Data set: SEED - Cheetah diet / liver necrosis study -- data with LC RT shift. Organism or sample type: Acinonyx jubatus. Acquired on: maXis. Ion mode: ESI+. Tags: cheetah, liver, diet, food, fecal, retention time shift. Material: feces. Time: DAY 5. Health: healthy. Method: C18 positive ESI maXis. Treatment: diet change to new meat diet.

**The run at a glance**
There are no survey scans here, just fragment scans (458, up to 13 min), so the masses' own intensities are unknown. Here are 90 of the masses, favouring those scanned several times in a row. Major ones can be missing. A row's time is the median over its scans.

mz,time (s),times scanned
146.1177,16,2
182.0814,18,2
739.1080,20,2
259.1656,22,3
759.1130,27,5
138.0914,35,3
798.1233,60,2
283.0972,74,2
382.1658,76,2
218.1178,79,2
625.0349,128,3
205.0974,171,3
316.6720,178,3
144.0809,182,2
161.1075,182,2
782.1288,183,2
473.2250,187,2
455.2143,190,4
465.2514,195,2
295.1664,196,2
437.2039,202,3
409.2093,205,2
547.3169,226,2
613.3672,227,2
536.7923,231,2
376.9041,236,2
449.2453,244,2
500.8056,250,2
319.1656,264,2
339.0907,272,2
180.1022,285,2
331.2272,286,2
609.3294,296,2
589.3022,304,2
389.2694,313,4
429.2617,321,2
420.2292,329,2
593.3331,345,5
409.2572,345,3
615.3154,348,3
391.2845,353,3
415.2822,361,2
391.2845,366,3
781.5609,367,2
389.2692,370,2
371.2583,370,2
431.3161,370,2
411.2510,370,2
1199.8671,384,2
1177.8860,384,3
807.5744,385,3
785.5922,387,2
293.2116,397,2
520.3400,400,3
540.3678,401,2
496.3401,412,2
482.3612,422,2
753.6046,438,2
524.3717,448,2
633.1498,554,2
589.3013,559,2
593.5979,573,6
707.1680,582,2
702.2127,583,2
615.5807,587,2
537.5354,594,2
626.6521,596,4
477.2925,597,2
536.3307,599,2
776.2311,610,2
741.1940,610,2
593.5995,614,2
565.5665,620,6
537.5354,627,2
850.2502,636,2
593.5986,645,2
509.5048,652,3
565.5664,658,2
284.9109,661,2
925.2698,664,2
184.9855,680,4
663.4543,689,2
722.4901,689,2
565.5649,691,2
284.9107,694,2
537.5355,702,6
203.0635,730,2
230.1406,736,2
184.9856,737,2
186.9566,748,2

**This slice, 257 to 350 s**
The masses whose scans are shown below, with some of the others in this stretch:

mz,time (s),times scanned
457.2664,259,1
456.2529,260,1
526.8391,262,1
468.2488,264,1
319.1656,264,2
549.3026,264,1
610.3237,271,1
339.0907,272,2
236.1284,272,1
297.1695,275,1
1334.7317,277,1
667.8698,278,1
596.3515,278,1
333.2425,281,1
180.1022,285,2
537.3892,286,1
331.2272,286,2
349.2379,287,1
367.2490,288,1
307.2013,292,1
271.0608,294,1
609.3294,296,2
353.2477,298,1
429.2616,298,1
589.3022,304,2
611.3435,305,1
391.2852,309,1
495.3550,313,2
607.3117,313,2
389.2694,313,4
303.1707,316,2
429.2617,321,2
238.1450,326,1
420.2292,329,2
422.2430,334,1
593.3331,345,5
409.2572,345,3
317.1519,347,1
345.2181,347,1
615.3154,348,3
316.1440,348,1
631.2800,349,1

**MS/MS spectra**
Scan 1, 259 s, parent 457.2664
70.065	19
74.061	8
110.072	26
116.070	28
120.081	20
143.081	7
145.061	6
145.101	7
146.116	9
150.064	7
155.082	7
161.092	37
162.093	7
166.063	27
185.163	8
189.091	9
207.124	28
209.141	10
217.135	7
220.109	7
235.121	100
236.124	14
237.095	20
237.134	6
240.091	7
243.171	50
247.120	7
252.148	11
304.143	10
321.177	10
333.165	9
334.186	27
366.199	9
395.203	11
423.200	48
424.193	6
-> Best ion formula, uncertain: C21H37N4O7+. This scan alone may not settle the call.
Assigned peaks: 70.065 C4H8N+; 110.072 C5H8N3+; 116.070 C5H10NO2+; 120.081 C8H10N+; 143.081 C6H11N2O2+; 145.061 C5H9N2O3+; 145.101 C11H13+; 155.082 C7H11N2O2+; 161.092 C6H13N2O3+; 166.063 C9H10O3+•; 189.091 C12H13O2+; 207.124 C10H15N4O+; 220.109 C11H14N3O2+; 235.121 C13H17NO3+•; 243.171 C12H23N2O3+; 247.120 C12H15N4O2+; 252.148 C13H20N2O3+•; 321.177 C12H25N4O6+; 333.165 C14H25N2O7+; 334.186 C15H28NO7+

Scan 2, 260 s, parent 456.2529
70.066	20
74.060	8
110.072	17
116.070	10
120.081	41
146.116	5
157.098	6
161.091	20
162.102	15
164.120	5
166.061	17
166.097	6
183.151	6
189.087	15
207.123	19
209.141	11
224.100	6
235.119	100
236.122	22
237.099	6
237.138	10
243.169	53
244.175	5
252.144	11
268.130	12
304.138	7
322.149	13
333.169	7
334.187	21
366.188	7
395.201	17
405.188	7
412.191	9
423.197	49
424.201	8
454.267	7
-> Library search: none. Formula: undetermined. Small ions: 162.102 C9H12N3+, 120.081 C8H10N+, 116.070 C5H10NO2+, 74.060 C3H8NO+, 70.066 C4H8N+. Possible markers: 120.081 (phenylalanine immonium), 70.066 (proline immonium).

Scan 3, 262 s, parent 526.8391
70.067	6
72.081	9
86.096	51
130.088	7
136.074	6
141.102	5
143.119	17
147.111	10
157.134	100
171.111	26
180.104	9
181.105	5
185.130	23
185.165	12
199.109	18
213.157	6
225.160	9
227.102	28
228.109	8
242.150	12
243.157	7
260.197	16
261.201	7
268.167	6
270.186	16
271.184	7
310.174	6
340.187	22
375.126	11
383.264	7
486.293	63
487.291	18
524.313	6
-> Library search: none. Formula: undetermined. Small ions: 157.134 C8H17N2O+, 141.102 C7H13N2O+, 86.096 C5H12N+, 72.081 C4H10N+. Possible markers: 86.096 (leucine or isoleucine immonium).

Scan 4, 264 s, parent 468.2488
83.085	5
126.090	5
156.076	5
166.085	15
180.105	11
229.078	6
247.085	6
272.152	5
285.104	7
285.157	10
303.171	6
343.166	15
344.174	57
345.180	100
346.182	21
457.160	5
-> Best ion formula, uncertain: C26H34N3O5+.
Assigned peaks: 83.085 C6H11+; 156.076 C6H10N3O2+; 166.085 C9H12NO2+; 285.157 C14H23NO5+•; 303.171 C17H23N2O3+; 343.166 C19H23N2O4+; 344.174 C19H24N2O4+•; 345.180 C19H25N2O4+

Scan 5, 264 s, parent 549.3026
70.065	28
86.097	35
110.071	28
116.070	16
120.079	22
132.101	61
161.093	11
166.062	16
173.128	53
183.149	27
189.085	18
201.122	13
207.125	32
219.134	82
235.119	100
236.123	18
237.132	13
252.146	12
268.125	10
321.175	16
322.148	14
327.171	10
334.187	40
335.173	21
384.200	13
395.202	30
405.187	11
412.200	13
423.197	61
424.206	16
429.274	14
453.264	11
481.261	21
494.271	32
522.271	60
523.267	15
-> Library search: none. Formula: undetermined. Small ions: 173.128 C8H17N2O2+, 110.071 C5H8N3+, 86.097 C5H12N+, 70.065 C4H8N+. Possible markers: 110.071 (histidine immonium), 86.097 (leucine or isoleucine immonium), 70.065 (proline immonium).

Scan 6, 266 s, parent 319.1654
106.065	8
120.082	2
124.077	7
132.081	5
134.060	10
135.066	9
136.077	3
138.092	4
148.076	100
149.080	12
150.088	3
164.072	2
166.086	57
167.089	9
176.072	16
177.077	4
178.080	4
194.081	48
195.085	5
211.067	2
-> Ion C17H23N2O4+, likely [M+H]+ of C17H22N2O4; structure open.
Assigned peaks: 106.065 C7H8N+; 132.081 C9H10N+; 134.060 C8H8NO+; 138.092 C8H12NO+; 148.076 C9H10NO+; 166.086 C9H12NO2+; 194.081 C10H12NO3+

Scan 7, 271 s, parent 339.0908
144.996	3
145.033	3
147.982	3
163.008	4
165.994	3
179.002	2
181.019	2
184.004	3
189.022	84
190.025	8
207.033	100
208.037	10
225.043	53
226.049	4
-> Reads as siloxane background ion.

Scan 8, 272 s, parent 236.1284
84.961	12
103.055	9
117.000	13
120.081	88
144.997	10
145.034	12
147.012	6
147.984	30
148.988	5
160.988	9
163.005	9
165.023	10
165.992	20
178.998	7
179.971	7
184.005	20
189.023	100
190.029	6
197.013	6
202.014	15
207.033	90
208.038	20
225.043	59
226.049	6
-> Likely calcium adduct ion: CaC8H21N4Na+.

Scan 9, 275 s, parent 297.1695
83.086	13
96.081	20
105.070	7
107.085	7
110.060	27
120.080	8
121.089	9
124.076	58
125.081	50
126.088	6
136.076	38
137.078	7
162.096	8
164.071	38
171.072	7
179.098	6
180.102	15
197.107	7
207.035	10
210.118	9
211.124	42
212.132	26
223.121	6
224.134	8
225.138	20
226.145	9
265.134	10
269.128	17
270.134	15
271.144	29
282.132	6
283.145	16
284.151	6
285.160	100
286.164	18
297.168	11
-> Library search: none. Formula: undetermined. Small ions: 136.076 C8H10NO+, 124.076 C7H10NO+, 120.080 C8H10N+, 110.060 C6H8NO+, 105.070 C8H9+, 96.081 C6H10N+. Possible markers: 136.076 (tyrosine immonium).

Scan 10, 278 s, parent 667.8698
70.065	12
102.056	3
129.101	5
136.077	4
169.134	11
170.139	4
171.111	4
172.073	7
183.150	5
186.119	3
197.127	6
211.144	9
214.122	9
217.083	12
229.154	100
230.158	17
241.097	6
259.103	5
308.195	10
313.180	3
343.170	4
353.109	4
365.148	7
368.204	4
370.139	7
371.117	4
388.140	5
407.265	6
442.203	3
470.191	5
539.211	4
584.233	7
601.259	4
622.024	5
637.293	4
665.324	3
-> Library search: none. Formula: undetermined. Small ions: 169.134 C9H17N2O+, 70.065 C4H8N+.

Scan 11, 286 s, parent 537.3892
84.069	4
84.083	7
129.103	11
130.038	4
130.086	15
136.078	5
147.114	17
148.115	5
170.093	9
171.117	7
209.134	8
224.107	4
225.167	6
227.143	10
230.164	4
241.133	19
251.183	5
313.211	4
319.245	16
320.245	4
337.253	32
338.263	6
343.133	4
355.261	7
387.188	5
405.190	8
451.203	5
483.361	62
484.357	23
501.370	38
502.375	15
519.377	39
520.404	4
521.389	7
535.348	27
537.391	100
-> Ion C30H53N2O6+, likely [M+H]+ of C30H52N2O6; structure open.

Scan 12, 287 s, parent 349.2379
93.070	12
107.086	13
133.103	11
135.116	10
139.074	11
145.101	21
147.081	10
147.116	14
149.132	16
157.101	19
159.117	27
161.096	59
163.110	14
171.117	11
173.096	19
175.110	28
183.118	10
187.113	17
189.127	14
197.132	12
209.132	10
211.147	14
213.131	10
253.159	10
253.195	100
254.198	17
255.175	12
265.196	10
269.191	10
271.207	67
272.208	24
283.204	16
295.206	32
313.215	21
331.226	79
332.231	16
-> Tentatively Alfadolone, CC12CC(=O)C3C(CCC4CC(O)CCC43C)C1CCC2C(=O)CO (C21H32O4, [M+H]+).
Chance of each structure for C21H32O4 [M+H]+: Alfadolone, CC12CC(=O)C3C(CCC4CC(O)CCC43C)C1CCC2C(=O)CO: 0.51; CC(=O)C1(O)CCC2C3CCC4CC(O)CCC4(C)C3C(=O)CC21C: 0.19; CC12CCC3C(CCC4=CC(=O)CC(O)C43C)C1CCC2C(O)CO: 0.05; CC(=O)C1CCC2C3CCC4CC(O)C(O)CC4(C)C3C(=O)CC12C: 0.03; none of these: 0.22
Assigned peaks: 93.070 C7H9+; 107.086 C8H11+; 135.116 C10H15+; 145.101 C11H13+; 147.081 C10H11O+; 147.116 C11H15+; 149.132 C11H17+; 157.101 C12H13+; 159.117 C12H15+; 161.096 C11H13O+; 171.117 C13H15+; 173.096 C12H13O+; 183.118 C14H15+; 187.113 C13H15O+; 189.127 C13H17O+; 253.159 C18H21O+; 253.195 C19H25+; 255.175 C18H23O+; 265.196 C20H25+; 269.191 C19H25O+; 295.206 C21H27O+; 313.215 C21H29O2+; 331.226 C21H31O3+

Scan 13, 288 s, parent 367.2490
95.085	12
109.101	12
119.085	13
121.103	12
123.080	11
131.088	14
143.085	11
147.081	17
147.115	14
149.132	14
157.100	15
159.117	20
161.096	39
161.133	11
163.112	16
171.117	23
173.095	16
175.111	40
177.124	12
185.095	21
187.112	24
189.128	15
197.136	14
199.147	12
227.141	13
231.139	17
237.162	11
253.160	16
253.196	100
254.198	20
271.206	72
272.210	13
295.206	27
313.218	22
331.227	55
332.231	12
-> Tentatively Cortolone, CC12CCC(O)CC1CCC1C2C(=O)CC2(C)C1CCC2(O)C(O)CO (C21H34O5, [M+H]+). Likely class: Steroids and steroid derivatives.
Chance of each structure for C21H34O5 [M+H]+: Cortolone, CC12CCC(O)CC1CCC1C2C(=O)CC2(C)C1CCC2(O)C(O)CO: 0.54; none of these: 0.46
Assigned peaks: 95.085 C7H11+; 109.101 C8H13+; 119.085 C9H11+; 123.080 C8H11O+; 143.085 C11H11+; 147.081 C10H11O+; 149.132 C11H17+; 157.100 C12H13+; 159.117 C12H15+; 161.096 C11H13O+; 161.133 C12H17+; 163.112 C11H15O+; 171.117 C13H15+; 175.111 C12H15O+; 185.095 C13H13O+; 187.112 C13H15O+; 189.128 C13H17O+; 253.196 C19H25+; 271.206 C19H27O+; 295.206 C21H27O+; 331.227 C21H31O3+

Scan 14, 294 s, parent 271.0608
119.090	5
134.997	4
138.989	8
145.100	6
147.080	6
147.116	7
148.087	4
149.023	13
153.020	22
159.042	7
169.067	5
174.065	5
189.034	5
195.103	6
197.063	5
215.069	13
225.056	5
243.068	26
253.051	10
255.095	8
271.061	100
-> The ion is C15H11O5+.

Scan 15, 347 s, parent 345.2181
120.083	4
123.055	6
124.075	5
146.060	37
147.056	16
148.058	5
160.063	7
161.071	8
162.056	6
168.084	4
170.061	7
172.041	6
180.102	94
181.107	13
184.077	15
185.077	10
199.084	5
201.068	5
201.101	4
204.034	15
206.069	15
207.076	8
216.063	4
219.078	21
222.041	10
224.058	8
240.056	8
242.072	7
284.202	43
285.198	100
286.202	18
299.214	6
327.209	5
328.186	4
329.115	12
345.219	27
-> The ion is C20H29N2O3+. This scan alone may not settle the call.

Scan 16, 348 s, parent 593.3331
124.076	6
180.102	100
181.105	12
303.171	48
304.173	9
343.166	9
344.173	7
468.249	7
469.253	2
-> Tentatively Urobilinogen, CCC1=C(C)C(Cc2[nH]c(Cc3[nH]c(CC4NC(=O)C(C)=C4CC)c(C)c3CCC(=O)O)c(CCC(=O)O)c2C)NC1=O (C33H44N4O6, [M+H]+).
Chance of each structure for C33H44N4O6 [M+H]+: Urobilinogen, CCC1=C(C)C(Cc2[nH]c(Cc3[nH]c(CC4NC(=O)C(C)=C4CC)c(C)c3CCC(=O)O)c(CCC(=O)O)c2C)NC1=O: 0.65; CCC1=C(C)C(Cc2[nH]c(Cc3[nH]c(CC4NC(=O)C(CC)=C4C)c(C)c3CCC(=O)O)c(CCC(=O)O)c2C)NC1=O: 0.06; none of these: 0.29
Assigned peaks: 124.076 C7H10NO+; 180.102 C10H14NO2+; 303.171 C17H23N2O3+; 343.166 C19H23N2O4+; 468.249 C26H34N3O5+

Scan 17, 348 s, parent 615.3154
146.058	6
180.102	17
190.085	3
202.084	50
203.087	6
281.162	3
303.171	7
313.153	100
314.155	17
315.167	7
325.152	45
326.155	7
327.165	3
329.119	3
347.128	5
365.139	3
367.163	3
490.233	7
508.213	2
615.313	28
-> Elutes with scan 16, and the two masses fit one molecule, C33H44N4O6, as [M+H]+ there and [M+Na]+ here. Tentatively Urobilinogen, CCC1=C(C)C(Cc2[nH]c(Cc3[nH]c(CC4NC(=O)C(C)=C4CC)c(C)c3CCC(=O)O)c(CCC(=O)O)c2C)NC1=O (C33H44N4O6, [M+Na]+).
Chance of each structure for C33H44N4O6 [M+Na]+: Urobilinogen, CCC1=C(C)C(Cc2[nH]c(Cc3[nH]c(CC4NC(=O)C(C)=C4CC)c(C)c3CCC(=O)O)c(CCC(=O)O)c2C)NC1=O: 0.57; CCC1=C(C)C(Cc2[nH]c(Cc3[nH]c(CC4NC(=O)C(CC)=C4C)c(C)c3CCC(=O)O)c(CCC(=O)O)c2C)NC1=O: 0.16; none of these: 0.27
Assigned peaks: 146.058 C7H9NNaO+; 180.102 C10H14NO2+; 202.084 C10H13NNaO2+; 313.153 C16H22N2NaO3+; 315.167 C13H23N4O5+; 325.152 C17H22N2NaO3+; 347.128 C22H19O4+; 615.313 C33H44N4NaO6+ (precursor)

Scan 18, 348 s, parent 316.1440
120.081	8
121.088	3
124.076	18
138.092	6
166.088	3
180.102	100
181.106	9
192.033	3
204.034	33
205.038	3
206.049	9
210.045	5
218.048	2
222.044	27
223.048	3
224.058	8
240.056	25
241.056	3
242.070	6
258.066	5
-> Likely calcium adduct ion: CaC13H26NO5+.

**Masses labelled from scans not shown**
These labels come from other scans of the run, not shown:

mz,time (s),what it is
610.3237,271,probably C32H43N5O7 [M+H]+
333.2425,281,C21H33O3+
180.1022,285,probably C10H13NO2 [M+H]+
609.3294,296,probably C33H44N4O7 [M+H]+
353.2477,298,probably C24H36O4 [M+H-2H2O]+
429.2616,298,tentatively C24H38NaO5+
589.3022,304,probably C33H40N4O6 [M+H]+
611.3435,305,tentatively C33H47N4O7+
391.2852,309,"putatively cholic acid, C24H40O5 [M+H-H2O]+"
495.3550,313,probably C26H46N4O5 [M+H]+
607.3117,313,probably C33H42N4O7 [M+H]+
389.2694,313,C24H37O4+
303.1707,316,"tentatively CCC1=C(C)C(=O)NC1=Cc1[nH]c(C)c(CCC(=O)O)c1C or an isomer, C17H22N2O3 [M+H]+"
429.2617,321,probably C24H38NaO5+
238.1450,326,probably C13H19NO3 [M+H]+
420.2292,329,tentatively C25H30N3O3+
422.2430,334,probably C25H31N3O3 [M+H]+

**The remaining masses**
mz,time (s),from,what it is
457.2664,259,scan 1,tentatively C21H37N4O7+
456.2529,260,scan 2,unlabelled
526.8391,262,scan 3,unlabelled
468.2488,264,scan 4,tentatively C26H34N3O5+
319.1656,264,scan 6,probably C17H22N2O4 [M+H]+
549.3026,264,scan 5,unlabelled
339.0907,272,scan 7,probably a siloxane background ion
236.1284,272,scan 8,probably a calcium adduct ion
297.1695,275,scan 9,unlabelled
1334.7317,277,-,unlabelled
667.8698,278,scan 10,unlabelled
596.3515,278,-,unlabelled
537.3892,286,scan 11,probably C30H52N2O6 [M+H]+
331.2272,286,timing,probably [M+H-H2O]+ of the molecule that gives 349.2379 (tentatively Alfadolone)
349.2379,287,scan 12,"tentatively Alfadolone, C21H32O4 [M+H]+"
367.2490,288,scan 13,"tentatively Cortolone, C21H34O5 [M+H]+"
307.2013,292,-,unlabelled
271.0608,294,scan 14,probably C15H11O5+
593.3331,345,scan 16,"tentatively Urobilinogen, C33H44N4O6 [M+H]+"
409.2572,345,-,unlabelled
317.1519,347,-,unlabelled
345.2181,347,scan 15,probably C20H29N2O3+
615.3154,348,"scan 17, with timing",probably [M+Na]+ of the molecule that gives 593.3331 (tentatively Urobilinogen)
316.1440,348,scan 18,probably a calcium adduct ion
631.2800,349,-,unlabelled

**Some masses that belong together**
- At 287 s, 2 masses probably come from one molecule, tentatively Alfadolone (C21H32O4): 349.2379 [M+H]+ and 331.2272 [M+H-H2O]+.
- At 345 s, 2 masses probably come from one molecule, tentatively Urobilinogen (C33H44N4O6): 593.3331 [M+H]+ and 615.3154 [M+Na]+.